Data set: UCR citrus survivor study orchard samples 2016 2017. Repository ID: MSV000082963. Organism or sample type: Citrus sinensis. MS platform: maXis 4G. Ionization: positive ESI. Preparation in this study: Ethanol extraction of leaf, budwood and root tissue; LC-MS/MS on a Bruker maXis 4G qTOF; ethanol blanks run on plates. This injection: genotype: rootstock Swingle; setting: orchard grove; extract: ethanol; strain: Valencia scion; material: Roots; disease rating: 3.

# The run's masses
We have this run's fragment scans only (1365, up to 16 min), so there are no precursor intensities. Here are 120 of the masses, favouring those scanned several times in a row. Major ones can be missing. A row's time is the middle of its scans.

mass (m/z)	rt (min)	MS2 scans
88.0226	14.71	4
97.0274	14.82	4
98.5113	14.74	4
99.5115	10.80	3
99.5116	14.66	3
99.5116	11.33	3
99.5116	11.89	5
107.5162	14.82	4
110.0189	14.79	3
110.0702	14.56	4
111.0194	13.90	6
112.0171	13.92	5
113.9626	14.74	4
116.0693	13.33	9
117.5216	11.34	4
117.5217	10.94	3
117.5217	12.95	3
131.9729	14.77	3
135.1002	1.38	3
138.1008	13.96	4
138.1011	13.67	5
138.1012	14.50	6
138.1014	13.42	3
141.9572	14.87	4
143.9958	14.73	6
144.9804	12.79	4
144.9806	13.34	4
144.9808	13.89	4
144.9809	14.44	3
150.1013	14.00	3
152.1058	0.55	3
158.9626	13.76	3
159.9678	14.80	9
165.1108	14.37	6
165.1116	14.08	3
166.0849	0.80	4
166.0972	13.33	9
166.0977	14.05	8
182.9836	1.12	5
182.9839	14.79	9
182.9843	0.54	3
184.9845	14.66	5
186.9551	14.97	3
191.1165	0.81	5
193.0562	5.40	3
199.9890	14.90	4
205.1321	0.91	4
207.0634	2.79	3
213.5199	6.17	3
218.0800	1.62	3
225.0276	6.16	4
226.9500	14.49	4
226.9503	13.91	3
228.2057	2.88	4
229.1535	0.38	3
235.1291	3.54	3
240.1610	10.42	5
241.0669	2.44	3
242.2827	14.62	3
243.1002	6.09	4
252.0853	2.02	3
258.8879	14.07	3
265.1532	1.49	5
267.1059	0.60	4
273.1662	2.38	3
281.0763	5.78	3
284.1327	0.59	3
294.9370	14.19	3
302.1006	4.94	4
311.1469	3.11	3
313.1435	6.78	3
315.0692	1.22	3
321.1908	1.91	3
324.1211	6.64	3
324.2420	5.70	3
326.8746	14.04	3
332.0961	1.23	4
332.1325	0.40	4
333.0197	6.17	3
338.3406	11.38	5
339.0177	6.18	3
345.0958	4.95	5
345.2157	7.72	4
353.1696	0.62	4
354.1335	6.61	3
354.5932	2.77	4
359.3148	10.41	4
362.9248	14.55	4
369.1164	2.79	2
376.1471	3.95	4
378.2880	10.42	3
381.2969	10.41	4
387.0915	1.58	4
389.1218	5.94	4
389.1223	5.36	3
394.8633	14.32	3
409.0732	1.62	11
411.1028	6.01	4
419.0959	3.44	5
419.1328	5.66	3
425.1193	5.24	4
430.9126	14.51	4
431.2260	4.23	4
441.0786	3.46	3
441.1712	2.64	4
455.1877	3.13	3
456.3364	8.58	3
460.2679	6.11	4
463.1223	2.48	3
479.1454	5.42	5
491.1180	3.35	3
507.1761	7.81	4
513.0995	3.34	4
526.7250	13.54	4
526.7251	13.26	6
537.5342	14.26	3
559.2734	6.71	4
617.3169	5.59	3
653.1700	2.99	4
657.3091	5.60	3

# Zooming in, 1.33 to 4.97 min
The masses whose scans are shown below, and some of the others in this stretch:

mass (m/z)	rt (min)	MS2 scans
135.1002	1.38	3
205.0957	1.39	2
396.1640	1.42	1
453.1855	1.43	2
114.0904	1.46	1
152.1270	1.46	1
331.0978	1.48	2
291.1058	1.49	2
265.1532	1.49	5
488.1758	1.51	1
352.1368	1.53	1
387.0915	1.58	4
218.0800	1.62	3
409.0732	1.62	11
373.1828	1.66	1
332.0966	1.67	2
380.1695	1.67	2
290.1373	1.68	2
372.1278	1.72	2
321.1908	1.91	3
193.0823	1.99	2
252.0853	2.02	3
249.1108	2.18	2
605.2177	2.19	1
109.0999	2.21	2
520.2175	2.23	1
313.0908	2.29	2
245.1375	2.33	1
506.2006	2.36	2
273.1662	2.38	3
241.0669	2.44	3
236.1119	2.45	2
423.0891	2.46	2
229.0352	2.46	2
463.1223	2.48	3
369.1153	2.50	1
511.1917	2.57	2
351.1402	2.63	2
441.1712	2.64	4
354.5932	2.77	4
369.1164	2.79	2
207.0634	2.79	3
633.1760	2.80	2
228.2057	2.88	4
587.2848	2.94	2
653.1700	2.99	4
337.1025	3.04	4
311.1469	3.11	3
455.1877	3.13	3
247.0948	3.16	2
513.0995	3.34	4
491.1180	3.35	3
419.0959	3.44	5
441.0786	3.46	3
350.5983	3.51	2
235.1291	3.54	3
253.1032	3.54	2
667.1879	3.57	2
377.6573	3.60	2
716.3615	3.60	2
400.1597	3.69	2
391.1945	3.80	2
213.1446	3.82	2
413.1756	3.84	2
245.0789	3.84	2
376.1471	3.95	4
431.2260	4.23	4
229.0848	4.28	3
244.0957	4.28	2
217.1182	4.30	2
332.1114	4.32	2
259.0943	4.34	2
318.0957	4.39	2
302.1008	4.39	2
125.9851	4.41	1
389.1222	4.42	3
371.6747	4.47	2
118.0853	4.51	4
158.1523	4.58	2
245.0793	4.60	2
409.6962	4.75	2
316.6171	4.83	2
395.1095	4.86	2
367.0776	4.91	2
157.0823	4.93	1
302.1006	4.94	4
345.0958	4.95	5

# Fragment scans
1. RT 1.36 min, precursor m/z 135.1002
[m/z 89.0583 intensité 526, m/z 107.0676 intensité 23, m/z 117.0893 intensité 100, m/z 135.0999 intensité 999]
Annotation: Likely 2-(2-Ethoxyethoxy)ethanol, CCOCCOCCO (C6H14O3, [M+H]+). (p = 0.75). Class: Organooxygen compounds. A better scan would help confirm this.
Annotated peaks: 89.0583 C4H9O2+ (loss of C2H6O); 135.0999 C6H15O3+ precursor
Possible structures for C6H14O3 [M+H]+ (probability): 2-(2-Ethoxyethoxy)ethanol, CCOCCOCCO 75%; other 25%

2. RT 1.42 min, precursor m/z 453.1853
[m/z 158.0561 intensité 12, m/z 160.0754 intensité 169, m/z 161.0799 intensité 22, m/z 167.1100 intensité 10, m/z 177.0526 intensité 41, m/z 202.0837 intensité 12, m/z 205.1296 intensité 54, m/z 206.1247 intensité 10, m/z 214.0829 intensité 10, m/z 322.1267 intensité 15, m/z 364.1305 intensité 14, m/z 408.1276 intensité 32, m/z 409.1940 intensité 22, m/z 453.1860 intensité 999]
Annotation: Ion C21H29N2O9+, likely [M+H]+ of C21H28N2O9; structure open. A better scan would help confirm this. (p = 0.89).
Annotated peaks: 160.0754 C10H10NO+; 322.1267 C16H20NO6+ (loss of C5H9NO3); 408.1276 C19H22NO9+ (loss of C2H7N); 409.1940 C20H29N2O7+ (loss of CO2); 453.1860 C21H29N2O9+ precursor
Possible structures for C21H28N2O9 [M+H]+ (probability): CN(C)CCc1c[nH]c2ccc(OC3OC(COC(=O)CC(=O)O)C(O)C(O)C3O)cc12 (in silico) 10%; CN(C)CCc1c[nH]c2cccc(OC3OC(COC(=O)CC(=O)O)C(O)C(O)C3O)c12 (in silico) 5%; other 85%

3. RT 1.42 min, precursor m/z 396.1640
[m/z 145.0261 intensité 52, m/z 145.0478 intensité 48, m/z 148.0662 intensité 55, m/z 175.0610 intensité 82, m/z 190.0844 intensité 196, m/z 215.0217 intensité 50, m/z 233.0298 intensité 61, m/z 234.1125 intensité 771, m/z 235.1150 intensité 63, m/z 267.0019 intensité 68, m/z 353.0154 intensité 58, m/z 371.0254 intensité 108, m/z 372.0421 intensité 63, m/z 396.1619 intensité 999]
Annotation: Ion C19H26NO8+, likely [M+H]+ of C19H25NO8; structure open. A better scan would help confirm this. (p = 0.83).
Annotated peaks: 175.0610 C7H11O5+; 190.0844 C11H12NO2+; 233.0298 C8H9O8+ (loss of C11H17N); 234.1125 C13H16NO3+ (loss of C6H10O5); 396.1619 C19H26NO8+ precursor
Possible structures for C19H25NO8 [M+H]+ (probability): CC(O)Cc1cc(=O)c2cc(OC3OC(CO)C(O)C(O)C3O)ccc2n1C (in silico) 10%; other 90%

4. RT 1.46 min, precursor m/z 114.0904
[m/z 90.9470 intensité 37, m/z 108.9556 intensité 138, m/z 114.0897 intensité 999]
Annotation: Composition C6H12NO+; not identified further. A better scan would help confirm this.

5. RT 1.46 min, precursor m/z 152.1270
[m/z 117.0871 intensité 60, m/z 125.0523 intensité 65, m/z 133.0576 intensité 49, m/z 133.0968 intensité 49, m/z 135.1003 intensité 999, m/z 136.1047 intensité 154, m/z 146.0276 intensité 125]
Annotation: Appears at about the same time as scan 1, and together they fit one molecule, C6H14O3, as [M+H]+ there and [M+NH4]+ here. The ion is then C6H18NO3+.
Annotated peaks: 135.1003 C6H15O3+ (loss of NH3)
Possible structures for C6H14O3 [M+NH4]+ (probability): 1,1'-oxydi-2-propanol, CC(O)COCC(C)O 17%; poly(propylene glycol) macromolecule, CC(O)COC(C)CO 12%; 3-(3-hydroxypropoxy)propan-1-ol, OCCCOCCCO 7%; other 64%

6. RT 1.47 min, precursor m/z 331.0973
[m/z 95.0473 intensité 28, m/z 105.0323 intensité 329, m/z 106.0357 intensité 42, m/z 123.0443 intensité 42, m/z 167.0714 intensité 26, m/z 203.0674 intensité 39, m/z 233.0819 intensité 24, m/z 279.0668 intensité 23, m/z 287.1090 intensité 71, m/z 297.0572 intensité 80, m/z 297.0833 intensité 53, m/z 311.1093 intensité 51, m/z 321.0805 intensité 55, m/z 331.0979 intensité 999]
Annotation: Best ion formula, uncertain: C12H20NaO9+. This ion alone may not settle the call. (p = 0.63).
Annotated peaks: 95.0473 C4H8NaO+; 123.0443 C7H7O2+; 167.0714 C9H11O3+; 279.0668 C8H16NaO9+ (loss of C4H4); 287.1090 C11H20NaO7+ (loss of CO2); 331.0979 C12H20NaO9+ precursor

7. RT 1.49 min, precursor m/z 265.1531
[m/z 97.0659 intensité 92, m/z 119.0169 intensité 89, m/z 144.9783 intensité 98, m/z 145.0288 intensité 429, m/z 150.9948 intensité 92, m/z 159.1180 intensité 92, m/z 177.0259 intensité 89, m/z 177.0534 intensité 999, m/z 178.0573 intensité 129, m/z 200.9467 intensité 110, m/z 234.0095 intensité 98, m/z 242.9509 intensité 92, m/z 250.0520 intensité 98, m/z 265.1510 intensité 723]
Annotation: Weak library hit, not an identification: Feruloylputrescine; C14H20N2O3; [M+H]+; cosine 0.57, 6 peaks. Small ions: 97.0659 C6H9O+.

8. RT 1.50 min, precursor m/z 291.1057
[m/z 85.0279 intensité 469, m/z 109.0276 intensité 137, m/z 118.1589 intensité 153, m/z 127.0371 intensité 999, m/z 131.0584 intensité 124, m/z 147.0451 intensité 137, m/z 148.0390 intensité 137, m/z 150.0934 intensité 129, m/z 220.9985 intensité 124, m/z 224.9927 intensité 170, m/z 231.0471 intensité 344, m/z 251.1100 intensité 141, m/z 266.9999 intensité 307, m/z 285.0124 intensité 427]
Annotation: Composition C12H19O8+; not identified further. A better scan would help confirm this. Some main peaks are unassigned, so the spectrum may be mixed.

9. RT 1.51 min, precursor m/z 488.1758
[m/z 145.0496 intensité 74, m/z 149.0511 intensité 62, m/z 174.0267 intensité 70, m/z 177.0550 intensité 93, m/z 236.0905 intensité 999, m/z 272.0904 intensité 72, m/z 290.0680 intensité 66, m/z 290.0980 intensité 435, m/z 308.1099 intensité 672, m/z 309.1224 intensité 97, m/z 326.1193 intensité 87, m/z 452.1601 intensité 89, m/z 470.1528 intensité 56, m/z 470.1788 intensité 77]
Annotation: Best ion formula, uncertain: C21H30NO12+. A better scan would help confirm this. (p = 0.81).
Annotated peaks: 145.0496 C6H9O4+; 177.0550 C10H9O3+; 236.0905 C12H14NO4+

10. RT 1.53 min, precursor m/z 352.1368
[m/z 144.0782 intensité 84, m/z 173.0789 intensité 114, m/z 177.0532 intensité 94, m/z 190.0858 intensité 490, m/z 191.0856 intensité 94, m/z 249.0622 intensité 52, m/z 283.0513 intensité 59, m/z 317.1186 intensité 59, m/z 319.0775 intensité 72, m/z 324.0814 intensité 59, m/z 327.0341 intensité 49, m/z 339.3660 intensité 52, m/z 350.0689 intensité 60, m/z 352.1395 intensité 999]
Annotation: Ion C17H22NO7+, likely [M+H]+ of C17H21NO7; structure open. A better scan would help confirm this. (p = 0.87).
Annotated peaks: 177.0532 C10H9O3+ (loss of C7H13NO4); 190.0858 C11H12NO2+ (loss of C6H10O5); 191.0856 C15H11+; 352.1395 C17H22NO7+ precursor
Possible structures for C17H21NO7 [M+H]+ (probability): Cn1c(=O)cc(COC2OC(CO)C(O)C(O)C2O)c2ccccc21 (in silico) 7%; Cn1c(COC2OC(CO)C(O)C(O)C2O)cc(=O)c2ccccc21 (in silico) 6%; other 87%

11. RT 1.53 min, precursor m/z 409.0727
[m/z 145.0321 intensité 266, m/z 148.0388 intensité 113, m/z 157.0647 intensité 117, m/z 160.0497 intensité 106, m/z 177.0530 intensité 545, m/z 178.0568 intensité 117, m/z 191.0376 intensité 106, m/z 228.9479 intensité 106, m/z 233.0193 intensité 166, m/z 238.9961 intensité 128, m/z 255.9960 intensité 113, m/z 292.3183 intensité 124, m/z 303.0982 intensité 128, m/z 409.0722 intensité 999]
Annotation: Composition C16H18NaO11+; not identified further. A better scan would help confirm this.

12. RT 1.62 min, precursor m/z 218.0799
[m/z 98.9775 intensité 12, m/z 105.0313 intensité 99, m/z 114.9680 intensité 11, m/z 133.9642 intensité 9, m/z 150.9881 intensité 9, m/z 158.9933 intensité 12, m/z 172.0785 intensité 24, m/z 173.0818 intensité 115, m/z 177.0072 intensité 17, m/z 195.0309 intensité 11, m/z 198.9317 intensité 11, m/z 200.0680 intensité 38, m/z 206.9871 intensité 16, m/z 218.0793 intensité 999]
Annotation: Composition C12H12NO3+; not identified further. A better scan would help confirm this.

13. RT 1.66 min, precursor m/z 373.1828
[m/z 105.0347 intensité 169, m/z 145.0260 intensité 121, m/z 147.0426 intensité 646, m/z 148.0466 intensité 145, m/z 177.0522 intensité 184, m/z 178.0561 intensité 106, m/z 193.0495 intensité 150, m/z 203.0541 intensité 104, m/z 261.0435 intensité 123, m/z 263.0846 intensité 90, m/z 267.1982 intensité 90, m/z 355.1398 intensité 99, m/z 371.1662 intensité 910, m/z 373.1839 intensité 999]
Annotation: Best ion formula, uncertain: C16H30NaO8+. This ion alone may not settle the call.

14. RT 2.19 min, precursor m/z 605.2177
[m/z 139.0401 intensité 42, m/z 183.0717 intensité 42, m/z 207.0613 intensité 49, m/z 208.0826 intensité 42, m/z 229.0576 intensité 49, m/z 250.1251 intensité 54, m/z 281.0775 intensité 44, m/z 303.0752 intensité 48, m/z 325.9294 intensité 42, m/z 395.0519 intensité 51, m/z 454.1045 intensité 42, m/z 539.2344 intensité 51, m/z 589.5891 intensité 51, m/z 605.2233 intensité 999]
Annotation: Best ion formula, uncertain: C28H38NaO13+. A better scan would help confirm this.

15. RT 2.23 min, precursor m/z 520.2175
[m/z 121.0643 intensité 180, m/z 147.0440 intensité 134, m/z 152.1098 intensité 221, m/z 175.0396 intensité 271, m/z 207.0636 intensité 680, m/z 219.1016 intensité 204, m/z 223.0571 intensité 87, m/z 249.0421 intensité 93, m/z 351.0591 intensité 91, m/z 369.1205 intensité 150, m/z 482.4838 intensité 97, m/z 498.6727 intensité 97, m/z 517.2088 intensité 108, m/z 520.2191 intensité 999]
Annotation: Ion C26H34NO10+, likely [M+H]+ of C26H33NO10; structure open. (p = 0.92). Class: Cinnamic acids and derivatives. A better scan would help confirm this.
Annotated peaks: 121.0643 C8H9O+; 147.0440 C9H7O2+; 175.0396 C10H7O3+; 207.0636 C11H11O4+; 219.1016 C13H15O3+; 520.2191 C26H34NO10+ precursor
Possible structures for C26H33NO10 [M+H]+ (probability): CNCCc1ccc(OC2OC(COC(=O)C=Cc3cc(OC)c(O)c(OC)c3)C(O)C(O)C2O)cc1 (in silico) 19%; other 81%

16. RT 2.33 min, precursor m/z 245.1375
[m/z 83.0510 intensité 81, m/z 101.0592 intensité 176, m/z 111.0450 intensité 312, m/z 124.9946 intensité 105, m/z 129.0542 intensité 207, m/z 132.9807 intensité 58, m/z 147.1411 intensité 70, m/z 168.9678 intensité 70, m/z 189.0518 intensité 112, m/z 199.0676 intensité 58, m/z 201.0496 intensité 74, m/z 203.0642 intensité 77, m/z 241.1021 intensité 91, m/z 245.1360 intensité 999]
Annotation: Best ion formula, uncertain: C12H21O5+.

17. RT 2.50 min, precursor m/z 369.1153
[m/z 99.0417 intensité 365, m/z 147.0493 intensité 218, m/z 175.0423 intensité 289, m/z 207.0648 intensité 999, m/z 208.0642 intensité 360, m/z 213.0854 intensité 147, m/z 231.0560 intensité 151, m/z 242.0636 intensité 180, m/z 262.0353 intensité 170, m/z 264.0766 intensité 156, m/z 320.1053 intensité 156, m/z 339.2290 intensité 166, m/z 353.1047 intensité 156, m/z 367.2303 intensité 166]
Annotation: Composition C17H21O9+; not identified further. A better scan would help confirm this. Some main peaks are unassigned, so the spectrum may be mixed.

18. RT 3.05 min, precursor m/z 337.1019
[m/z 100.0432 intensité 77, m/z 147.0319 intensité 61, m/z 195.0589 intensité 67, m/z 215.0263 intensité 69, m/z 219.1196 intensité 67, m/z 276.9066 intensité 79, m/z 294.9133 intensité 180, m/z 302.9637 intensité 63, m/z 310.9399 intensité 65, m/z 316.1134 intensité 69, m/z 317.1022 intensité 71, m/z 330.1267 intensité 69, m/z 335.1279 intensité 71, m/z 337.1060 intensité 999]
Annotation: Best ion formula, uncertain: C18H18NaO5+. This ion alone may not settle the call.

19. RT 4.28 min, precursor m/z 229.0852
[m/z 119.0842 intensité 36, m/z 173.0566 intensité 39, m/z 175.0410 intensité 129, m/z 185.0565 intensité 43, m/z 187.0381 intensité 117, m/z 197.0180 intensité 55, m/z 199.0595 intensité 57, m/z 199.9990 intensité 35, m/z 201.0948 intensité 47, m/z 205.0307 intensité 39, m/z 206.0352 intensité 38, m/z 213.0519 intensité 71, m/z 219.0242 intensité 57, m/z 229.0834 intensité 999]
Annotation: Composition C14H13O3+; not identified further. A better scan would help confirm this.

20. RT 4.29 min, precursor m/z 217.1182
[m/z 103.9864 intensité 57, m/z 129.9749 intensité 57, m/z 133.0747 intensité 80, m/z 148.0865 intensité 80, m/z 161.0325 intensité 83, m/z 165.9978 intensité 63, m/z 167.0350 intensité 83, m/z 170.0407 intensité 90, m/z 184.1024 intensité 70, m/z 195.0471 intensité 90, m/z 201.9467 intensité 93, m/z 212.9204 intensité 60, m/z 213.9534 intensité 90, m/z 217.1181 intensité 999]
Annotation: Best ion formula, uncertain: C12H18NaO2+. This ion alone may not settle the call.

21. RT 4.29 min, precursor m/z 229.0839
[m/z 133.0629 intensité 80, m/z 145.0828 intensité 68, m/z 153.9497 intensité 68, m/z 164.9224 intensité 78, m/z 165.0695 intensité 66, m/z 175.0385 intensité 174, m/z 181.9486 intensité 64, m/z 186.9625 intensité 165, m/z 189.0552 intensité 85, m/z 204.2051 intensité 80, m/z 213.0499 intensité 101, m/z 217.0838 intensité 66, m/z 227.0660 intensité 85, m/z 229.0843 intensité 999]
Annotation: Composition C14H13O3+; not identified further. A better scan would help confirm this.

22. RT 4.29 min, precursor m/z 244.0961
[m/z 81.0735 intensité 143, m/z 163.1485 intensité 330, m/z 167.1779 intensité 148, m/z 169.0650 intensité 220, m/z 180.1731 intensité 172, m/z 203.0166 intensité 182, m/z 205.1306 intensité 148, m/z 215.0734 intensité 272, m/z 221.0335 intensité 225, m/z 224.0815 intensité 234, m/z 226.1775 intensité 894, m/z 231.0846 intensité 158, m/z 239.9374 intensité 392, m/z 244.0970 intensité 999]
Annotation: Losses from the precursor: C2H5NO2 to 169.0650.

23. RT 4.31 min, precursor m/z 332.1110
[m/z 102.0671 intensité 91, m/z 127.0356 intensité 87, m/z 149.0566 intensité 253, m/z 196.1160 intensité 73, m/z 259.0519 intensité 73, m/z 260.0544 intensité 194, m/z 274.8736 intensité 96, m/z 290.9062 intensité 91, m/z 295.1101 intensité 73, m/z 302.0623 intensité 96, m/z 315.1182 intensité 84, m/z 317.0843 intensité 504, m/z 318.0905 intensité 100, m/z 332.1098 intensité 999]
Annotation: Best ion formula, uncertain: C17H18NO6+. A better scan would help confirm this.

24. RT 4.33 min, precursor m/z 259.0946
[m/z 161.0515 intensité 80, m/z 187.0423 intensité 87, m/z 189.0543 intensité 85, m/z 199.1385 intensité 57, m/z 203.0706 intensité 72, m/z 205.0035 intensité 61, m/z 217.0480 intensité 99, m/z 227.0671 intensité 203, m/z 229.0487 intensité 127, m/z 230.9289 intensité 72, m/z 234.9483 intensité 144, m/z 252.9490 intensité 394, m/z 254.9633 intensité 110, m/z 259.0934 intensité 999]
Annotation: Losses from the precursor: CH4O to 227.0671, C3H6 to 217.0480.

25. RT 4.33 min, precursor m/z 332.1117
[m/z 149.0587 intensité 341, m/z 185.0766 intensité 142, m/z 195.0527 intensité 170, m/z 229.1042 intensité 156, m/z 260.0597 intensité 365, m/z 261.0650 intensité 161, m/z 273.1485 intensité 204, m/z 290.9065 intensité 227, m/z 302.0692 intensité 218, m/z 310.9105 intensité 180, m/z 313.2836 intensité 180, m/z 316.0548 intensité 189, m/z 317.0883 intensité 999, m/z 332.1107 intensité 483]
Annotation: Composition C17H18NO6+; not identified further. A better scan would help confirm this. Some main peaks are unassigned, so the spectrum may be mixed.

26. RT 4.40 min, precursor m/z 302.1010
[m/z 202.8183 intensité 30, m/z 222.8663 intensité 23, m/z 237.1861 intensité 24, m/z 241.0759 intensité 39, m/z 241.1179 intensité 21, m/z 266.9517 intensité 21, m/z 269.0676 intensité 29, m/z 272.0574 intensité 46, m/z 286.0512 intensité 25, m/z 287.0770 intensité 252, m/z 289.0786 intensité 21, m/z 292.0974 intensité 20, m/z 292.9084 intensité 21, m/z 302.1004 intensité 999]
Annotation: Composition C16H16NO5+; not identified further. A better scan would help confirm this. (p = 0.96).
Annotated peaks: 272.0574 C14H10NO5+ (loss of C2H6); 302.1004 C16H16NO5+ precursor

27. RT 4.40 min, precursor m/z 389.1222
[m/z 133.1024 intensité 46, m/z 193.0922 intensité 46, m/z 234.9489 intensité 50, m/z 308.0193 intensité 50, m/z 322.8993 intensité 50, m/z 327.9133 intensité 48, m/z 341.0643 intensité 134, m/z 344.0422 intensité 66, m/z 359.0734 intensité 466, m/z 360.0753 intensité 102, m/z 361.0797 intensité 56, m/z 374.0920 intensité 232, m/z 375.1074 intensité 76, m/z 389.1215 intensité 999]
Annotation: Ion C20H21O8+, likely [M+H]+ of C20H20O8; structure open. (p = 0.86). Class: Flavonoids.
Annotated peaks: 133.1024 C10H13+; 341.0643 C18H13O7+; 359.0734 C18H15O8+ (loss of C2H6); 375.1074 C19H19O8+ (loss of CH2); 389.1215 C20H21O8+ precursor
Possible structures for C20H20O8 [M+H]+ (probability): 5-Demethylnobiletin, COc1ccc(-c2cc(=O)c3c(O)c(OC)c(OC)c(OC)c3o2)cc1OC 7%; 4'-hydroxy-3',5,6,7,8-pentamethoxyflavone, COc1cc(-c2cc(=O)c3c(OC)c(OC)c(OC)c(OC)c3o2)ccc1O 4%; other 89%

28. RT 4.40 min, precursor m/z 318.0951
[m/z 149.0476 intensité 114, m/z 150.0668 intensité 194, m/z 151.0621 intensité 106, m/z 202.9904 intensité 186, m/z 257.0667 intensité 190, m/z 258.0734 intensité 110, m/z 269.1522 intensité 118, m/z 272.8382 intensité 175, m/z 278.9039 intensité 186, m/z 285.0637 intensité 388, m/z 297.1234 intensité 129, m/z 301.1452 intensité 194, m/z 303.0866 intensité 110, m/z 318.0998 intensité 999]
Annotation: Composition C16H16NO6+; not identified further. A better scan would help confirm this.

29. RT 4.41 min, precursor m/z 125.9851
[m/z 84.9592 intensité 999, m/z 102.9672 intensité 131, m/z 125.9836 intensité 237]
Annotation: Likely calcium adduct ion: CaC3H4NO2+. A better scan would help confirm this. (p = 0.69)

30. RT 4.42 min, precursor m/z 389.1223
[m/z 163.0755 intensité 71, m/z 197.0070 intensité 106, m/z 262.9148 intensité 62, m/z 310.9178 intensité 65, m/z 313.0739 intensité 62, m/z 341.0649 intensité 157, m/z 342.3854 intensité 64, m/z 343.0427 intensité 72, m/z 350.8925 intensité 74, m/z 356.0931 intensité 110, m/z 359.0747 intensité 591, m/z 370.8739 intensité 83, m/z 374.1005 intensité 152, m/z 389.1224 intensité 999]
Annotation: Ion C20H21O8+, likely [M+H]+ of C20H20O8; structure open. (p = 0.90). Class: Flavonoids.
Annotated peaks: 163.0755 C10H11O2+; 197.0070 C8H5O6+ (loss of C12H16O2); 341.0649 C18H13O7+; 359.0747 C18H15O8+ (loss of C2H6); 389.1224 C20H21O8+ precursor
Possible structures for C20H20O8 [M+H]+ (probability): 5-Demethylnobiletin, COc1ccc(-c2cc(=O)c3c(O)c(OC)c(OC)c(OC)c3o2)cc1OC 10%; UNII-8YB4C23QVN, COc1ccc(-c2cc(=O)c3c(OC)c(OC)c(O)c(OC)c3o2)cc1OC 8%; other 82%

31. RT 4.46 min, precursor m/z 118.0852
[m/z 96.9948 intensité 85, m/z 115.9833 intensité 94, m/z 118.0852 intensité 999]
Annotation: Composition C5H12NO2+; not identified further. A better scan would help confirm this.

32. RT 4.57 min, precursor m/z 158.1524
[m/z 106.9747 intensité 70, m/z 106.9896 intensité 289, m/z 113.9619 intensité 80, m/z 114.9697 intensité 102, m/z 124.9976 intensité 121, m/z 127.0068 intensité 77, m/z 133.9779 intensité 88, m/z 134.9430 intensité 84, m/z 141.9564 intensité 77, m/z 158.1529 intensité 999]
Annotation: Best ion formula, uncertain: C9H20NO+. A better scan would help confirm this.

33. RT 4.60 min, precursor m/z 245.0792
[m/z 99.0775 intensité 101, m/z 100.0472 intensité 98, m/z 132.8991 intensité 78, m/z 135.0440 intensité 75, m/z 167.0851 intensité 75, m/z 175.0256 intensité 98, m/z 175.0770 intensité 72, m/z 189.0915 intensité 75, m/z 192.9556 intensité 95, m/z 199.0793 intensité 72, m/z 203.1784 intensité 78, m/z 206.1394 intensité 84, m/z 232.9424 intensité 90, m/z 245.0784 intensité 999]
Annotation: Composition C14H13O4+; not identified further. A better scan would help confirm this.

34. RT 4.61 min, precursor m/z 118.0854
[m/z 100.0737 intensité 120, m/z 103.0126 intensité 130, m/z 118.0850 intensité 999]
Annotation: Composition C5H12NO2+; not identified further. A better scan would help confirm this.

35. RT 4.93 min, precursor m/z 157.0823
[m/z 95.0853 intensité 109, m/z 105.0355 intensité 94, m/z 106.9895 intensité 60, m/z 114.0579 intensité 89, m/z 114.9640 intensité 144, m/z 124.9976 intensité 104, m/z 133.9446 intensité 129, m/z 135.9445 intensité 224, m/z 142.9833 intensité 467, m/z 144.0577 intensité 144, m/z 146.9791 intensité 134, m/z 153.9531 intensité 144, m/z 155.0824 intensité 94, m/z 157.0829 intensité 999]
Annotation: Best ion formula, uncertain: C6H14NaO3+. This spectrum alone may not be enough to confirm it. Some main peaks are unassigned, so the spectrum may be mixed.

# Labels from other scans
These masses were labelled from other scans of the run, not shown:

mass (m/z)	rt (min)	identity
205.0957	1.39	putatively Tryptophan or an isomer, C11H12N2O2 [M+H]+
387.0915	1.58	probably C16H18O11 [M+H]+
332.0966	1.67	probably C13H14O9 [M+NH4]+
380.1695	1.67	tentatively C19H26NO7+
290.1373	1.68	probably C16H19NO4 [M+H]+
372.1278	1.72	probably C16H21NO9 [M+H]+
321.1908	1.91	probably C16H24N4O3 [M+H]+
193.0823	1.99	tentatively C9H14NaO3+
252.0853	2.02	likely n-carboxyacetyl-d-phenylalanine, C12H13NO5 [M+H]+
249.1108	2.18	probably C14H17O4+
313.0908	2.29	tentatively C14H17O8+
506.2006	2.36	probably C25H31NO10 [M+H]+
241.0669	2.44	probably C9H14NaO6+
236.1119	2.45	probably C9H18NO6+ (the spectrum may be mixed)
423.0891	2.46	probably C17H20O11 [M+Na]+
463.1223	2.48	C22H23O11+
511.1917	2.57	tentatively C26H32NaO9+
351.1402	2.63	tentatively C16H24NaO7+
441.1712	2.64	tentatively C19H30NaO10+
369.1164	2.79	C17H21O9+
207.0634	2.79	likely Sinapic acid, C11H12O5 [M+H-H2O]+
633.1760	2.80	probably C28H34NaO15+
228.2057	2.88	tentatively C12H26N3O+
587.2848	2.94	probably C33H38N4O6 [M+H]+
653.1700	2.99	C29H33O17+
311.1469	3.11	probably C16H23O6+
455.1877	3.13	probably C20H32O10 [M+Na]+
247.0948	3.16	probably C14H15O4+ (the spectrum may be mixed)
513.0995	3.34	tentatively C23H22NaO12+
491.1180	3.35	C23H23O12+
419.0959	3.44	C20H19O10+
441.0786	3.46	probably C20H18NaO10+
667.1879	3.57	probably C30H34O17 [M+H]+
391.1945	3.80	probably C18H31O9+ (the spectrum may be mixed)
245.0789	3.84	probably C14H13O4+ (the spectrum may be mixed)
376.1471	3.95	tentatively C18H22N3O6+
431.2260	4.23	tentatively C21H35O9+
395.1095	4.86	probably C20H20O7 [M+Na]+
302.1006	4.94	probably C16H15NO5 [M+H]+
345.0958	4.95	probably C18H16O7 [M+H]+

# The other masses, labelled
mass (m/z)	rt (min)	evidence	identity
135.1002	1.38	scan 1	likely 2-(2-Ethoxyethoxy)ethanol, C6H14O3 [M+H]+, usually a lab contaminant
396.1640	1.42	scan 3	probably C19H25NO8 [M+H]+
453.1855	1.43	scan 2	probably C21H28N2O9 [M+H]+
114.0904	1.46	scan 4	probably C6H12NO+
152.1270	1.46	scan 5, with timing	probably [M+NH4]+ of the molecule that gives 135.1002 (likely 2-(2-Ethoxyethoxy)ethanol), usually a lab contaminant
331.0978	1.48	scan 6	tentatively C12H20NaO9+
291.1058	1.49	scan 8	probably C12H19O8+ (the spectrum may be mixed)
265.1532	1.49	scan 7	unknown
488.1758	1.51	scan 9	tentatively C21H30NO12+
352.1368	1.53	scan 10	probably C17H21NO7 [M+H]+
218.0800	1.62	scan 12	probably C12H12NO3+
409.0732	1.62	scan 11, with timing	probably [M+Na]+ of the molecule that gives 387.0915 (C16H18O11)
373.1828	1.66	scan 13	tentatively C16H30NaO8+
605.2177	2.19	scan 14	tentatively C28H38NaO13+
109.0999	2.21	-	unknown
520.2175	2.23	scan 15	probably C26H33NO10 [M+H]+
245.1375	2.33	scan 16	tentatively C12H21O5+
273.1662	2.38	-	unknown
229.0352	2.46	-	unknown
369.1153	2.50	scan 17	probably C17H21O9+ (the spectrum may be mixed)
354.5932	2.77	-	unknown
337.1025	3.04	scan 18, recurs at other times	tentatively C18H18NaO5+ (perhaps background, or a peak's tail)
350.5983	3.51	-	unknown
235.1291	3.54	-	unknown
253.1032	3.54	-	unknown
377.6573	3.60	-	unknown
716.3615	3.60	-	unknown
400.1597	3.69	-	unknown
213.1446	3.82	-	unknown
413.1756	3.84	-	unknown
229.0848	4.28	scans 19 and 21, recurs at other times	probably C14H13O3+ (perhaps background, or a peak's tail)
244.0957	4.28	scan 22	unknown
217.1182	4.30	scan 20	tentatively C12H18NaO2+
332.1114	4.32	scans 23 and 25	tentatively C17H18NO6+
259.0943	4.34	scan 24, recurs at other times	unknown (perhaps background, or a peak's tail)
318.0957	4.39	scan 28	probably C16H16NO6+
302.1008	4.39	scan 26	probably C16H16NO5+
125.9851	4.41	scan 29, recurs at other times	probably a calcium adduct ion (perhaps background, or a peak's tail)
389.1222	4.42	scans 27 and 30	probably C20H20O8 [M+H]+
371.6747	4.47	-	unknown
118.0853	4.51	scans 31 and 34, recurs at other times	probably C5H12NO2+ (perhaps background, or a peak's tail)
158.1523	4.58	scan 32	tentatively C9H20NO+
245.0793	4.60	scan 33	probably C14H13O4+
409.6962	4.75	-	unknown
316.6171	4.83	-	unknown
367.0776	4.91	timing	probably [M+Na]+ of the molecule that gives 345.0958 (C18H16O7)
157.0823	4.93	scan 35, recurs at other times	tentatively C6H14NaO3+ (the spectrum may be mixed) (perhaps background, or a peak's tail)

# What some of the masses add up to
- At 1.38 min, 2 masses probably come from one molecule, likely 2-(2-Ethoxyethoxy)ethanol (C6H14O3), usually a lab contaminant: 135.1002 [M+H]+ and 152.1270 [M+NH4]+.
- At 1.58 min, 2 masses probably come from one molecule, C16H18O11: 387.0915 [M+H]+ and 409.0732 [M+Na]+.
- At 4.95 min, 2 masses probably come from one molecule, C18H16O7: 345.0958 [M+H]+ and 367.0776 [M+Na]+.